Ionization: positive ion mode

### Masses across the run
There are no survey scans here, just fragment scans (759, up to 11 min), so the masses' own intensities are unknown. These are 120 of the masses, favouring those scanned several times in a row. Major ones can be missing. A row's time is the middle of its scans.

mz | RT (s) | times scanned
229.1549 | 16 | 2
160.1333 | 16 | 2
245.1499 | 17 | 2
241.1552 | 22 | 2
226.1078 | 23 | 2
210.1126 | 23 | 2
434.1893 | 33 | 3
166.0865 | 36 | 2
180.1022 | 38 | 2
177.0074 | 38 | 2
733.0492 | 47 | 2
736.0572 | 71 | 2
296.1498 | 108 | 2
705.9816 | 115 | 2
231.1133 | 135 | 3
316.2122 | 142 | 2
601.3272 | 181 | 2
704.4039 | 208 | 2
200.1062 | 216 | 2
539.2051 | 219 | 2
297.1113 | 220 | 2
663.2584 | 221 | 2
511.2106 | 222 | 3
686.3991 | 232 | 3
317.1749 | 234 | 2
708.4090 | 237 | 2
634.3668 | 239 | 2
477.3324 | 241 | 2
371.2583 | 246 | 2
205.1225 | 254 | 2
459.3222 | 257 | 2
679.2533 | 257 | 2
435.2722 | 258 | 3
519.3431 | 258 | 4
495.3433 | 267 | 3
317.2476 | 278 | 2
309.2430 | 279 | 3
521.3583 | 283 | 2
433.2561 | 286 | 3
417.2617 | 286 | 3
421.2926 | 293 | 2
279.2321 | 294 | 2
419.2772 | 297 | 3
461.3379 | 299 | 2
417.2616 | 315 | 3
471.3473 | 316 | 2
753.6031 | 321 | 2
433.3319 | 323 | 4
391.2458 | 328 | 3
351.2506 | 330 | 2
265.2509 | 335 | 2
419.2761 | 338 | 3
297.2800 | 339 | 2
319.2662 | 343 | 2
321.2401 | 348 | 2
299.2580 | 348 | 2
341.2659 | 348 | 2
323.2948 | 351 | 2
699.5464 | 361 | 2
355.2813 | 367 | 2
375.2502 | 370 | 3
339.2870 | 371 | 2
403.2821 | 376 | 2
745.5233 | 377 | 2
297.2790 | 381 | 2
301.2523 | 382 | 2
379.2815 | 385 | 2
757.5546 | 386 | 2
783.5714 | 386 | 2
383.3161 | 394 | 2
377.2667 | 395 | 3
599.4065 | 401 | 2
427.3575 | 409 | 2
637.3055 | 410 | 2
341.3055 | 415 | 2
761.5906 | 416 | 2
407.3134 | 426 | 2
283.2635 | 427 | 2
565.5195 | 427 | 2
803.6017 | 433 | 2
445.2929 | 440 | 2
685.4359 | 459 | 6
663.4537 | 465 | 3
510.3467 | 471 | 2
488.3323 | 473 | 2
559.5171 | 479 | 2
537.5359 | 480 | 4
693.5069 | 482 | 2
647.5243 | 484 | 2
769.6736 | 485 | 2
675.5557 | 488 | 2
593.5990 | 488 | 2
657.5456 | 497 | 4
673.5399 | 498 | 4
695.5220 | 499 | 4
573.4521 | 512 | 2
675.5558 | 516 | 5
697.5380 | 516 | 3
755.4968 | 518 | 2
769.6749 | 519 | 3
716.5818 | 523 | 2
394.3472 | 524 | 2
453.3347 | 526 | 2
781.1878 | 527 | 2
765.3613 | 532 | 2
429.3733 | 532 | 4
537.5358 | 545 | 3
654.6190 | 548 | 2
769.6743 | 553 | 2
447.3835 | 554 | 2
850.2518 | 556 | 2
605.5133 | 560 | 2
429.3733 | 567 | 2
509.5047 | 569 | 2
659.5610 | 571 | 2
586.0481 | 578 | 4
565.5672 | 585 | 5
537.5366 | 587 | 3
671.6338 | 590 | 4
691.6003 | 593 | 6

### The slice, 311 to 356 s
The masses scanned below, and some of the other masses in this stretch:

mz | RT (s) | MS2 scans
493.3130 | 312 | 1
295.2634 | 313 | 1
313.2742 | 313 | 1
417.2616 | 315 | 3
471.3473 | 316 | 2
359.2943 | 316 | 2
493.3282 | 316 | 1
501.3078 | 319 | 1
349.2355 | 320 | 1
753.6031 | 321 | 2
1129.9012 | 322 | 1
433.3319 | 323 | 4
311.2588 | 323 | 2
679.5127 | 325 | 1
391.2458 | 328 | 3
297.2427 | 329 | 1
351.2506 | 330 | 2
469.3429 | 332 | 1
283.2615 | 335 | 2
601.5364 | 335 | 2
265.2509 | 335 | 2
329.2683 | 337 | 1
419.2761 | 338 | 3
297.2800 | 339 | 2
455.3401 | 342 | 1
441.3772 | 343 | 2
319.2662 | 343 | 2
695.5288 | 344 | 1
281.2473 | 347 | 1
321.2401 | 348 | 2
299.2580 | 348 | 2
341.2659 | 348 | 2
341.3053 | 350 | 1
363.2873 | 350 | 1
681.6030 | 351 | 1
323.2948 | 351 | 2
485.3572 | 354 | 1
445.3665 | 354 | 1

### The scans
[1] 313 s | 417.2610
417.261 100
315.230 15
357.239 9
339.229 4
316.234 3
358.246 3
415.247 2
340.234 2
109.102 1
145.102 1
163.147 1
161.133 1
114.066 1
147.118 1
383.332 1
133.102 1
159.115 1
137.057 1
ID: C23H38NaO5+; most likely C23H38O5 as [M+Na]+. No structure assigned. Confidence 0.93.
Assigned peaks:
  109.102 = C8H13+
  133.102 = C10H13+
  137.057 = C6H10NaO2+
  145.102 = C11H13+
  147.118 = C11H15+
  161.133 = C12H17+
  315.230 = C19H32NaO2+ (loss of C4H6O3)
  339.229 = C21H32NaO2+ (loss of C2H6O3)
  357.239 = C21H34NaO3+ (loss of C2H4O2)
  417.261 = C23H38NaO5+ precursor

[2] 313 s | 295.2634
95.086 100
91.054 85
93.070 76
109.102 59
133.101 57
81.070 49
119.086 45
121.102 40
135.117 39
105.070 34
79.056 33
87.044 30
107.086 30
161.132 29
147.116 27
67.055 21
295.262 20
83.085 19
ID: Ion formula C19H35O2+; adduct and structure open. Confidence 1.00.
Assigned peaks:
  67.055 = C5H7+
  79.056 = C6H7+
  81.070 = C6H9+
  83.085 = C6H11+
  87.044 = C4H7O2+
  91.054 = C7H7+
  93.070 = C7H9+
  95.086 = C7H11+
  105.070 = C8H9+
  107.086 = C8H11+ (loss of C11H24O2)
  109.102 = C8H13+ (loss of C11H22O2)
  119.086 = C9H11+
  121.102 = C9H13+ (loss of C10H22O2)
  133.101 = C10H13+
  135.117 = C10H15+ (loss of C9H20O2)
  147.116 = C11H15+
  295.262 = C19H35O2+ precursor

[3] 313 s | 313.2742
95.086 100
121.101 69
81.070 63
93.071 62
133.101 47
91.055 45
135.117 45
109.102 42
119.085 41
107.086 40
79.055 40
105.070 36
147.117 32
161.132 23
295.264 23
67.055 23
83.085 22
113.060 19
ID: C19H37O3+; most likely C19H36O3 as [M+H]+. No structure assigned. Confidence 0.77.
Assigned peaks:
  67.055 = C5H7+
  79.055 = C6H7+
  81.070 = C6H9+
  83.085 = C6H11+
  91.055 = C7H7+
  93.071 = C7H9+
  95.086 = C7H11+
  105.070 = C8H9+
  107.086 = C8H11+
  109.102 = C8H13+
  113.060 = C6H9O2+
  119.085 = C9H11+
  121.101 = C9H13+
  133.101 = C10H13+
  135.117 = C10H15+
  147.117 = C11H15+
  161.132 = C12H17+
  295.264 = C19H35O2+ (loss of H2O)

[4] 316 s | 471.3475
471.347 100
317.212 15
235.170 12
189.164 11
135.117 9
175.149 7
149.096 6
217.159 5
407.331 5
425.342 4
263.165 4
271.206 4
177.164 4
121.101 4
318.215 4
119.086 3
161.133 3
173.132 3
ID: Putatively enoxolone (C30H46O4, [M+H]+): CC1(C(=O)O)CCC2(C)CCC3(C)C(=CC(=O)C4C5(C)CCC(O)C(C)(C)C5CCC43C)C2C1 Ambiguous: CC1(C(=O)O)CCC2(C)CCC3(C)C(=C2C1)CC(=O)C1C2(C)CCC(O)C(C)(C)C2CCC13C fits too.
Assigned peaks:
  119.086 = C9H11+
  121.101 = C9H13+
  135.117 = C10H15+
  149.096 = C10H13O+
  161.133 = C12H17+
  173.132 = C13H17+
  175.149 = C13H19+
  177.164 = C13H21+
  189.164 = C14H21+
  217.159 = C15H21O+
  235.170 = C15H23O2+
  263.165 = C16H23O3+
  271.206 = C19H27O+
  317.212 = C20H29O3+ (loss of C10H18O)
  407.331 = C29H43O+ (loss of CH2O2 + H2O)
  425.342 = C29H45O2+ (loss of CH2O2)
  471.347 = C30H47O4+ precursor

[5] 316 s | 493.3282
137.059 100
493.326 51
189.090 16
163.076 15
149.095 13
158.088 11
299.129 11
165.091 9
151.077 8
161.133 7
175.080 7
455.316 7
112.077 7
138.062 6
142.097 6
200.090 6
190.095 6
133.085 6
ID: Elutes with scan 4, and together they fit one molecule, C30H46O4, as [M+H]+ there and [M+Na]+ here. [M+Na]+ of C30H46O4, probably enoxolone, CC1(C(=O)O)CCC2(C)CCC3(C)C(=CC(=O)C4C5(C)CCC(O)C(C)(C)C5CCC43C)C2C1. Another ion of the same compound would help confirm this. Confidence 0.80.
Assigned peaks:
  137.059 = C8H9O2+
  149.095 = C8H14NaO+
  161.133 = C12H17+
  163.076 = C10H11O2+
  165.091 = C10H13O2+
  189.090 = C10H14NaO2+
  493.326 = C30H46NaO4+ precursor

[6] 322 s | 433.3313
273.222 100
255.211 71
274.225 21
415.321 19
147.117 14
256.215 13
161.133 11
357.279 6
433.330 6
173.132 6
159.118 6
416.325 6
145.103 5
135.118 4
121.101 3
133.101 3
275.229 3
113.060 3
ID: Ion formula C27H45O4+; adduct and structure open. Confidence 1.00.
Assigned peaks:
  147.117 = C11H15+
  159.118 = C12H15+
  161.133 = C12H17+
  173.132 = C13H17+
  255.211 = C19H27+ (loss of C8H18O4)
  273.222 = C19H29O+ (loss of C8H16O3)
  357.279 = C24H37O2+ (loss of C3H8O2)
  415.321 = C27H43O3+ (loss of H2O)
  433.330 = C27H45O4+ precursor

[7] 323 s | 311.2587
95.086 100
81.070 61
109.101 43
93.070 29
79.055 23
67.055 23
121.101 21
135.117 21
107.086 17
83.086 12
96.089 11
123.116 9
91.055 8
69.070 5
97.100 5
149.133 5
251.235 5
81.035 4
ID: Ion formula C19H35O3+; adduct and structure open. Confidence 1.00.
Assigned peaks:
  67.055 = C5H7+
  69.070 = C5H9+
  79.055 = C6H7+
  81.070 = C6H9+
  83.086 = C6H11+
  91.055 = C7H7+
  93.070 = C7H9+
  95.086 = C7H11+
  107.086 = C8H11+
  109.101 = C8H13+
  121.101 = C9H13+ (loss of C10H22O3)
  123.116 = C9H15+ (loss of C10H20O3)
  135.117 = C10H15+ (loss of C9H20O3)
  149.133 = C11H17+ (loss of C8H18O3)

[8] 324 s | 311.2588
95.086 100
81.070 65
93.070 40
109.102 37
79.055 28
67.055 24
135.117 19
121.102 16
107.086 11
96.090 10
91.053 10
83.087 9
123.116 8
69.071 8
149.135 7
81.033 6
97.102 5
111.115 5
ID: Ion formula C19H35O3+; adduct and structure open. Confidence 1.00.
Assigned peaks:
  67.055 = C5H7+
  79.055 = C6H7+
  81.033 = C5H5O+
  81.070 = C6H9+
  83.087 = C6H11+
  91.053 = C7H7+
  93.070 = C7H9+
  95.086 = C7H11+
  97.102 = C7H13+
  107.086 = C8H11+
  109.102 = C8H13+
  121.102 = C9H13+ (loss of C10H22O3)
  123.116 = C9H15+ (loss of C10H20O3)
  135.117 = C10H15+ (loss of C9H20O3)

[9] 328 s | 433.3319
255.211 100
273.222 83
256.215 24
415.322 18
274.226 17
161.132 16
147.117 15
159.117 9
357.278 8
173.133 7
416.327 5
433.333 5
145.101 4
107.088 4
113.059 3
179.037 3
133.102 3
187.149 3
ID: Ion formula C27H45O4+; adduct and structure open. Confidence 1.00.
Assigned peaks:
  145.101 = C11H13+
  147.117 = C11H15+
  159.117 = C12H15+
  161.132 = C12H17+
  173.133 = C13H17+
  255.211 = C19H27+ (loss of C8H18O4)
  273.222 = C19H29O+ (loss of C8H16O3)
  357.278 = C24H37O2+ (loss of C3H8O2)
  415.322 = C27H43O3+ (loss of H2O)
  433.333 = C27H45O4+ precursor

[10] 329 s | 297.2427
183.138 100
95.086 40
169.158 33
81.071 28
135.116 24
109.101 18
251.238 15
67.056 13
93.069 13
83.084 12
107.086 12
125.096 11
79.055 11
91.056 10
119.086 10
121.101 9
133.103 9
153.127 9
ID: Ion formula C18H33O3+; adduct and structure open. Confidence 1.00.
Assigned peaks:
  79.055 = C6H7+
  81.071 = C6H9+
  93.069 = C7H9+
  95.086 = C7H11+
  107.086 = C8H11+ (loss of C10H22O3)
  109.101 = C8H13+ (loss of C10H20O3)
  119.086 = C9H11+
  121.101 = C9H13+ (loss of C9H20O3)
  125.096 = C8H13O+ (loss of C10H20O2)
  135.116 = C10H15+ (loss of C8H18O3)
  153.127 = C10H17O+ (loss of C8H16O2)
  169.158 = C11H21O+ (loss of C7H12O2)
  183.138 = C11H19O2+ (loss of C7H14O)
  251.238 = C17H31O+ (loss of CH2O2)

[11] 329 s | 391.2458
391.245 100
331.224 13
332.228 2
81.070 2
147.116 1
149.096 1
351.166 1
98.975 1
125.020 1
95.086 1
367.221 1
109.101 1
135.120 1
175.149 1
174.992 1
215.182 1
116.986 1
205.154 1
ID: Best ion formula, uncertain: C21H36NaO5+. Confidence 0.80.
Assigned peaks:
  81.070 = C6H9+
  95.086 = C7H11+
  109.101 = C8H13+
  125.020 = C4H6NaO3+
  147.116 = C11H15+
  149.096 = C10H13O+
  175.149 = C13H19+
  331.224 = C19H32NaO3+ (loss of C2H4O2)
  391.245 = C21H36NaO5+ precursor

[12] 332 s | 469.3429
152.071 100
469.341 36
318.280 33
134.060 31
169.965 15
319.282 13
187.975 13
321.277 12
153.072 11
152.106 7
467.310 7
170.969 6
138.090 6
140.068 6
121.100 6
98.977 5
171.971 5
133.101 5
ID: Best ion formula, uncertain: C29H45N2O3+. Confidence 0.80.
Assigned peaks:
  133.101 = C10H13+
  134.060 = C8H8NO+
  152.071 = C8H10NO2+
  152.106 = C9H14NO+
  318.280 = C21H36NO+ (loss of C8H9NO2)
  469.341 = C29H45N2O3+ precursor

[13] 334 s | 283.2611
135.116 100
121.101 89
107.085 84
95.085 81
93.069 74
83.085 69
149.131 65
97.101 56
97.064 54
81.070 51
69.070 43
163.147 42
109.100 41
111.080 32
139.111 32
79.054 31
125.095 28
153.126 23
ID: Ion formula C18H35O2+; adduct and structure open. Confidence 1.00.
Assigned peaks:
  69.070 = C5H9+
  79.054 = C6H7+
  81.070 = C6H9+
  83.085 = C6H11+
  93.069 = C7H9+
  95.085 = C7H11+ (loss of C11H24O2)
  97.064 = C6H9O+ (loss of C12H26O)
  97.101 = C7H13+ (loss of C11H22O2)
  107.085 = C8H11+
  109.100 = C8H13+ (loss of C10H22O2)
  111.080 = C7H11O+ (loss of C11H24O)
  121.101 = C9H13+
  125.095 = C8H13O+ (loss of C10H22O)

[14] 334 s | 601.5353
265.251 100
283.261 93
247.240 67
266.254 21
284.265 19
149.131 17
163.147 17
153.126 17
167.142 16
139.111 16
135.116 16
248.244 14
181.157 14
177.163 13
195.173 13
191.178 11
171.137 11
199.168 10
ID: Unassigned.

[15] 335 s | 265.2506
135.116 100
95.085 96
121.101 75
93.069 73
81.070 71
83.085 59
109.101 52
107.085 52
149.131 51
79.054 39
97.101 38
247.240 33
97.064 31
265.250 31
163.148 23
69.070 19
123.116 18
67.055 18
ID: Ion formula C18H33O+; adduct and structure open. Confidence 1.00.
Assigned peaks:
  67.055 = C5H7+ (loss of C13H26O)
  69.070 = C5H9+ (loss of C13H24O)
  79.054 = C6H7+ (loss of C12H26O)
  81.070 = C6H9+ (loss of C12H24O)
  83.085 = C6H11+ (loss of C12H22O)
  93.069 = C7H9+ (loss of C11H24O)
  95.085 = C7H11+ (loss of C11H22O)
  97.064 = C6H9O+ (loss of C12H24)
  97.101 = C7H13+ (loss of C11H20O)
  107.085 = C8H11+ (loss of C10H22O)
  109.101 = C8H13+ (loss of C10H20O)
  121.101 = C9H13+ (loss of C9H20O)
  163.148 = C12H19+ (loss of C6H14O)
  265.250 = C18H33O+ precursor

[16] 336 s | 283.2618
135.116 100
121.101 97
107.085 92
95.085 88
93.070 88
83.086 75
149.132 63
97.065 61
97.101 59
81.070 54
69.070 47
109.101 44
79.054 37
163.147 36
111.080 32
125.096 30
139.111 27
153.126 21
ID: Ion formula C18H35O2+; adduct and structure open. Confidence 1.00. Likely class: Fatty Acyls.
Assigned peaks:
  69.070 = C5H9+
  79.054 = C6H7+
  81.070 = C6H9+
  83.086 = C6H11+
  93.070 = C7H9+
  95.085 = C7H11+ (loss of C11H24O2)
  97.065 = C6H9O+ (loss of C12H26O)
  97.101 = C7H13+ (loss of C11H22O2)
  107.085 = C8H11+
  109.101 = C8H13+ (loss of C10H22O2)
  111.080 = C7H11O+ (loss of C11H24O)
  121.101 = C9H13+
  125.096 = C8H13O+ (loss of C10H22O)
  135.116 = C10H15+
  139.111 = C9H15O+ (loss of C9H20O)
  149.132 = C11H17+

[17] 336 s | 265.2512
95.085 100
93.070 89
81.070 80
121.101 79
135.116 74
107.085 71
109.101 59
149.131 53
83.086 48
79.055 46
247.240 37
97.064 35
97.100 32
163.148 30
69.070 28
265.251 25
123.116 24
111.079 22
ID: Ion formula C18H33O+; adduct and structure open. Confidence 1.00.
Assigned peaks:
  69.070 = C5H9+ (loss of C13H24O)
  79.055 = C6H7+ (loss of C12H26O)
  81.070 = C6H9+ (loss of C12H24O)
  83.086 = C6H11+ (loss of C12H22O)
  93.070 = C7H9+ (loss of C11H24O)
  95.085 = C7H11+ (loss of C11H22O)
  97.064 = C6H9O+ (loss of C12H24)
  97.100 = C7H13+ (loss of C11H20O)
  107.085 = C8H11+ (loss of C10H22O)
  109.101 = C8H13+ (loss of C10H20O)
  121.101 = C9H13+ (loss of C9H20O)
  123.116 = C9H15+ (loss of C9H18O)
  135.116 = C10H15+ (loss of C8H18O)
  163.148 = C12H19+ (loss of C6H14O)
  265.251 = C18H33O+ precursor

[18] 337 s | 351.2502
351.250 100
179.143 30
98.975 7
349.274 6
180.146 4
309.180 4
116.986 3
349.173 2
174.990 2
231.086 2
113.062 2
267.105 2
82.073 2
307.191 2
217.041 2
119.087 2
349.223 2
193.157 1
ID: Tentatively 1,2-dihydroxyheptadec-16-en-4-yl acetate, C=CCCCCCCCCCCCC(CC(O)CO)OC(C)=O or a related isomer (C19H36O4, [M+Na]+). Another ion of the same compound would help confirm this. Confidence 0.65.
Assigned peaks:
  119.087 = C9H11+
  179.143 = C12H19O+
  193.157 = C11H22NaO+ (loss of C8H14O3)
  351.250 = C19H36NaO4+ precursor

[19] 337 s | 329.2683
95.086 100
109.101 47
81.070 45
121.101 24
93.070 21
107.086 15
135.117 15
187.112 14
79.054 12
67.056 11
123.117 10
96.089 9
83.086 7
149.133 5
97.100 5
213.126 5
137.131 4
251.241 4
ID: Tentatively 1,2-dihydroxyheptadec-16-en-4-yl acetate, C=CCCCCCCCCCCCC(CC(O)CO)OC(C)=O or a related isomer (C19H36O4, [M+H]+). Confidence 0.68.
Assigned peaks:
  79.054 = C6H7+
  81.070 = C6H9+
  83.086 = C6H11+
  93.070 = C7H9+
  95.086 = C7H11+
  97.100 = C7H13+
  107.086 = C8H11+
  109.101 = C8H13+
  121.101 = C9H13+
  123.117 = C9H15+
  135.117 = C10H15+
  149.133 = C11H17+

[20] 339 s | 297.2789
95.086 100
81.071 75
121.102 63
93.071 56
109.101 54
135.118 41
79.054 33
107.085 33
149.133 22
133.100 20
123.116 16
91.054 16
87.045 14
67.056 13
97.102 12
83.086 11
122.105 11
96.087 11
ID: C19H37O2+; most likely C19H36O2 as [M+H]+. No structure assigned. Confidence 0.74.
Assigned peaks:
  79.054 = C6H7+
  81.071 = C6H9+
  83.086 = C6H11+
  87.045 = C4H7O2+
  91.054 = C7H7+
  93.071 = C7H9+
  95.086 = C7H11+
  97.102 = C7H13+
  107.085 = C8H11+
  109.101 = C8H13+ (loss of C11H24O2)
  121.102 = C9H13+
  135.118 = C10H15+
  149.133 = C11H17+

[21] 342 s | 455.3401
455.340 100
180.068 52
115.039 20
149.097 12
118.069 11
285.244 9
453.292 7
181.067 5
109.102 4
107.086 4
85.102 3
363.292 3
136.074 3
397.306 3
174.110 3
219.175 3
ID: By mass alone: 149.097 C10H13O+, 115.039 C5H7O3+, 109.102 C8H13+, 107.086 C8H11+, 85.102 C6H13+.

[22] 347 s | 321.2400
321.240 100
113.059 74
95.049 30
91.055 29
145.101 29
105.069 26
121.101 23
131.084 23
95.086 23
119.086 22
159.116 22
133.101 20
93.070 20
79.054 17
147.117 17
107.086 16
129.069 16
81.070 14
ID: Tentatively 10-Oxooctadecanoic acid, CCCCCCCCC(=O)CCCCCCCCC(=O)O (C18H34O3, [M+Na]+). Another ion of the same compound would help confirm this. Confidence 0.59.
Assigned peaks:
  79.054 = C6H7+
  81.070 = C6H9+
  91.055 = C7H7+
  93.070 = C7H9+
  95.049 = C6H7O+
  95.086 = C7H11+
  105.069 = C8H9+
  107.086 = C8H11+
  113.059 = C6H9O2+
  119.086 = C9H11+
  121.101 = C9H13+
  133.101 = C10H13+
  145.101 = C11H13+
  147.117 = C11H15+
  321.240 = C18H34NaO3+ precursor

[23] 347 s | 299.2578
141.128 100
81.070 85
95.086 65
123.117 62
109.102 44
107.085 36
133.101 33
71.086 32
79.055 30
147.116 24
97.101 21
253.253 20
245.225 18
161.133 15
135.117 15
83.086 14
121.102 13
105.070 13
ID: Appears at about the same time as scan 22, and together they fit one molecule, C18H34O3, as [M+Na]+ there and [M+H]+ here. Tentatively 10-Oxooctadecanoic acid, CCCCCCCCC(=O)CCCCCCCCC(=O)O (C18H34O3, [M+H]+). Confidence 0.65.
Candidates for C18H34O3 [M+H]+, with the chance of each:
  10-Oxooctadecanoic acid, CCCCCCCCC(=O)CCCCCCCCC(=O)O 0.65
  not listed 0.35
Assigned peaks:
  71.086 = C5H11+
  79.055 = C6H7+
  81.070 = C6H9+
  83.086 = C6H11+
  95.086 = C7H11+
  97.101 = C7H13+
  105.070 = C8H9+
  107.085 = C8H11+
  109.102 = C8H13+ (loss of C10H22O3)
  121.102 = C9H13+
  123.117 = C9H15+ (loss of C9H20O3)
  133.101 = C10H13+
  135.117 = C10H15+
  141.128 = C9H17O+ (loss of C9H18O2)
  161.133 = C12H17+
  245.225 = C18H29+ (loss of 3 H2O)
  253.253 = C17H33O+ (loss of CH2O2)

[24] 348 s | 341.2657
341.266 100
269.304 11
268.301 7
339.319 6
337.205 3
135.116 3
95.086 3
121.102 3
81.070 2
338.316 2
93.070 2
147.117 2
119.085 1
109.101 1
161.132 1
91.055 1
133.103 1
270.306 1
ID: By mass alone: 121.102 C9H13+, 109.101 C8H13+, 95.086 C7H11+, 93.070 C7H9+, 91.055 C7H7+, 81.070 C6H9+.

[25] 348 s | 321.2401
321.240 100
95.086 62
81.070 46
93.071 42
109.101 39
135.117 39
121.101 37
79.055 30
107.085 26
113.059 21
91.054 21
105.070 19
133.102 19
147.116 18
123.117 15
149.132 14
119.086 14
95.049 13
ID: Ion formula C18H34NaO3+; adduct and structure open. Confidence 0.90.
Candidates for C18H34O3 [M+Na]+, with the chance of each:
  rosaprostol, CCCCCCC1CCC(O)C1CCCCCCC(=O)O 0.06
  not listed 0.94
Assigned peaks:
  79.055 = C6H7+
  81.070 = C6H9+
  91.054 = C7H7+
  93.071 = C7H9+
  95.049 = C6H7O+
  95.086 = C7H11+
  105.070 = C8H9+
  107.085 = C8H11+
  109.101 = C8H13+
  113.059 = C6H9O2+
  119.086 = C9H11+
  121.101 = C9H13+
  123.117 = C9H15+ (loss of C9H19NaO3)
  133.102 = C10H13+
  135.117 = C10H15+
  149.132 = C11H17+
  321.240 = C18H34NaO3+ precursor

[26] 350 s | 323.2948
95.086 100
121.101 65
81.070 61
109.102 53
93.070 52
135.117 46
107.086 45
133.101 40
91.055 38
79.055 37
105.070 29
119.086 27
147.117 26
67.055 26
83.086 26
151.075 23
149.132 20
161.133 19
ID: Ion formula C21H39O2+; adduct and structure open. Confidence 1.00.
Assigned peaks:
  67.055 = C5H7+
  79.055 = C6H7+
  81.070 = C6H9+
  83.086 = C6H11+
  91.055 = C7H7+
  93.070 = C7H9+
  95.086 = C7H11+
  105.070 = C8H9+
  107.086 = C8H11+
  109.102 = C8H13+
  119.086 = C9H11+
  121.101 = C9H13+
  133.101 = C10H13+
  135.117 = C10H15+ (loss of C11H24O2)
  147.117 = C11H15+
  149.132 = C11H17+ (loss of C10H22O2)
  161.133 = C12H17+

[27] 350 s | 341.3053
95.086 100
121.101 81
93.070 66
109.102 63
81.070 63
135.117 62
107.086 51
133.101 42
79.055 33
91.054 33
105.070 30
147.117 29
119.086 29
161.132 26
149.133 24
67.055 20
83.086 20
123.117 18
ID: Ion formula C21H41O3+; adduct and structure open. Confidence 0.99.
Assigned peaks:
  67.055 = C5H7+
  79.055 = C6H7+
  81.070 = C6H9+
  83.086 = C6H11+
  91.054 = C7H7+
  93.070 = C7H9+
  95.086 = C7H11+
  105.070 = C8H9+
  107.086 = C8H11+
  109.102 = C8H13+
  119.086 = C9H11+
  121.101 = C9H13+
  123.117 = C9H15+
  133.101 = C10H13+
  135.117 = C10H15+
  147.117 = C11H15+
  149.133 = C11H17+
  161.132 = C12H17+

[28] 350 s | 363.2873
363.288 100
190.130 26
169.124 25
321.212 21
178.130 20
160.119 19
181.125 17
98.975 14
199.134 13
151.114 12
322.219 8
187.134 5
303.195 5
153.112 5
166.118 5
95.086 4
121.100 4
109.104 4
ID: Ion formula C21H40NaO3+; adduct and structure open. Another ion of the same compound would help confirm this. Much of the strong signal is not assigned to this ion.

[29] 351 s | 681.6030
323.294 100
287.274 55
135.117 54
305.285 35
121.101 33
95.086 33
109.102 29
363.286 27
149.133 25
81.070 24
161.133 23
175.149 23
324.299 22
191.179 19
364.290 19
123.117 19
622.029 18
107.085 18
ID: Ion formula C42H81O6+; adduct and structure open. Confidence 0.98.
Assigned peaks:
  81.070 = C6H9+
  95.086 = C7H11+
  107.085 = C8H11+
  109.102 = C8H13+
  121.101 = C9H13+
  123.117 = C9H15+
  135.117 = C10H15+
  149.133 = C11H17+
  161.133 = C12H17+
  175.149 = C13H19+
  191.179 = C14H23+
  287.274 = C21H35+
  305.285 = C21H37O+
  323.294 = C21H39O2+

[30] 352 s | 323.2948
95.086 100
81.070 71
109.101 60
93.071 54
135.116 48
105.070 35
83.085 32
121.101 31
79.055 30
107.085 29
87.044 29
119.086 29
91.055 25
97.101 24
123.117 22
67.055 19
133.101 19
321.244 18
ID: Ion formula C21H39O2+; adduct and structure open. Confidence 1.00.
Assigned peaks:
  67.055 = C5H7+
  79.055 = C6H7+
  81.070 = C6H9+
  83.085 = C6H11+
  87.044 = C4H7O2+
  91.055 = C7H7+
  93.071 = C7H9+
  95.086 = C7H11+
  97.101 = C7H13+
  105.070 = C8H9+
  107.085 = C8H11+
  109.101 = C8H13+
  119.086 = C9H11+
  121.101 = C9H13+
  123.117 = C9H15+
  133.101 = C10H13+
  135.116 = C10H15+ (loss of C11H24O2)

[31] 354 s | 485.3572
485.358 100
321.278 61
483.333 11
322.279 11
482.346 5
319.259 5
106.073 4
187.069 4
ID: Best ion formula, uncertain: C29H50NaO4+. Another ion of the same compound would help confirm this. Confidence 0.56.

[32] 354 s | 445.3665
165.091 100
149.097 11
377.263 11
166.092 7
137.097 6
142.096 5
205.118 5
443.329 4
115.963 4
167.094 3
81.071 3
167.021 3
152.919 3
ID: C29H49O3+; most likely C29H48O3 as [M+H]+. No structure assigned. A better scan would help confirm this. Confidence 0.76.
Candidates for C29H48O3 [M+H]+, with the chance of each:
  Cc1c(C)c2c(c(C)c1O)CCC(C)(CCCC(C)CCCC(C)CCCC(C)C=O)O2 (in silico) 0.06
  Cc1c(C)c2c(c(C)c1O)CC(=O)C(C)(CCCC(C)CCCC(C)CCCC(C)C)O2 0.03
  Cc1c(C)c2c(c(C)c1O)CCC(C)(CCCC(C)CCCC(C)CCCC1(C)CO1)O2 (in silico) 0.03
  not listed 0.88
Assigned peaks:
  137.097 = C9H13O+
  149.097 = C10H13O+
  165.091 = C10H13O2+

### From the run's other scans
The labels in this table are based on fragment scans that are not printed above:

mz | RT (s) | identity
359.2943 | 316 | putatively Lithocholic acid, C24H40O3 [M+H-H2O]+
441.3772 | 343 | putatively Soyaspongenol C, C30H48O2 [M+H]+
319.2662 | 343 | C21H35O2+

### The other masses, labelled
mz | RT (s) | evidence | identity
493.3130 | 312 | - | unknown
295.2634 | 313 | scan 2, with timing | probably [M+H-H2O]+ of the molecule that gives 313.2742 (C19H36O3)
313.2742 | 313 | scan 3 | probably C19H36O3 [M+H]+
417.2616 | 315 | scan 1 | probably C23H38O5 [M+Na]+
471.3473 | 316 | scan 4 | putatively enoxolone or an isomer, C30H46O4 [M+H]+
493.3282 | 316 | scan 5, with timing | probably [M+Na]+ of the molecule that gives 471.3473 (putatively enoxolone or an isomer)
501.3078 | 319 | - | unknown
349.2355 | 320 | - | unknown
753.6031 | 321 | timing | probably [2M+H]+ of the molecule that gives 359.2943 (putatively Lithocholic acid)
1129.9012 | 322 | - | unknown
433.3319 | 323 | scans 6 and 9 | C27H45O4+
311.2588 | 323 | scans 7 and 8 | C19H35O3+
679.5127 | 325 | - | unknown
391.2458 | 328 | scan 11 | tentatively C21H36NaO5+
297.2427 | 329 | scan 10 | C18H33O3+
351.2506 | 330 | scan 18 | tentatively 1,2-dihydroxyheptadec-16-en-4-yl acetate or an isomer, C19H36O4 [M+Na]+
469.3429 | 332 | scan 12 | tentatively C29H45N2O3+
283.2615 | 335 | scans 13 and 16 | C18H35O2+
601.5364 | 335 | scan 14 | unknown
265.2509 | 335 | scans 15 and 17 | C18H33O+
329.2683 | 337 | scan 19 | tentatively 1,2-dihydroxyheptadec-16-en-4-yl acetate or an isomer, C19H36O4 [M+H]+
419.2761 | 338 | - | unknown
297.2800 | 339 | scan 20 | probably C19H36O2 [M+H]+
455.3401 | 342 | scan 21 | unknown
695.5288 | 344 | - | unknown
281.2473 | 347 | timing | probably [M+H-H2O]+ of the molecule that gives 299.2580 (tentatively 10-Oxooctadecanoic acid)
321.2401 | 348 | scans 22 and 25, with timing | probably [M+Na]+ of the molecule that gives 299.2580 (tentatively 10-Oxooctadecanoic acid)
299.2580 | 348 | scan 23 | tentatively 10-Oxooctadecanoic acid, C18H34O3 [M+H]+
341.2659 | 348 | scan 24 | unknown
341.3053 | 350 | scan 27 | C21H41O3+
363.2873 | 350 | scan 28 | probably C21H40NaO3+ (the spectrum may be mixed)
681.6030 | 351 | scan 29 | C42H81O6+
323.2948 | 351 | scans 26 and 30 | C21H39O2+
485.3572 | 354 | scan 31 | tentatively C29H50NaO4+
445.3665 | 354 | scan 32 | probably C29H48O3 [M+H]+

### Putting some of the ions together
- At 313 s, 2 masses probably come from one molecule, C19H36O3: 313.2742 [M+H]+ and 295.2634 [M+H-H2O]+.
- At 316 s, 2 masses probably come from one molecule, putatively enoxolone or an isomer (C30H46O4): 471.3473 [M+H]+ and 493.3282 [M+Na]+.
- At 316 s, 2 masses probably come from one molecule, putatively Lithocholic acid (C24H40O3): 359.2943 [M+H-H2O]+ and 753.6031 [2M+H]+.
- At 348 s, 3 masses probably come from one molecule, tentatively 10-Oxooctadecanoic acid (C18H34O3): 299.2580 [M+H]+, 321.2401 [M+Na]+ and 281.2473 [M+H-H2O]+.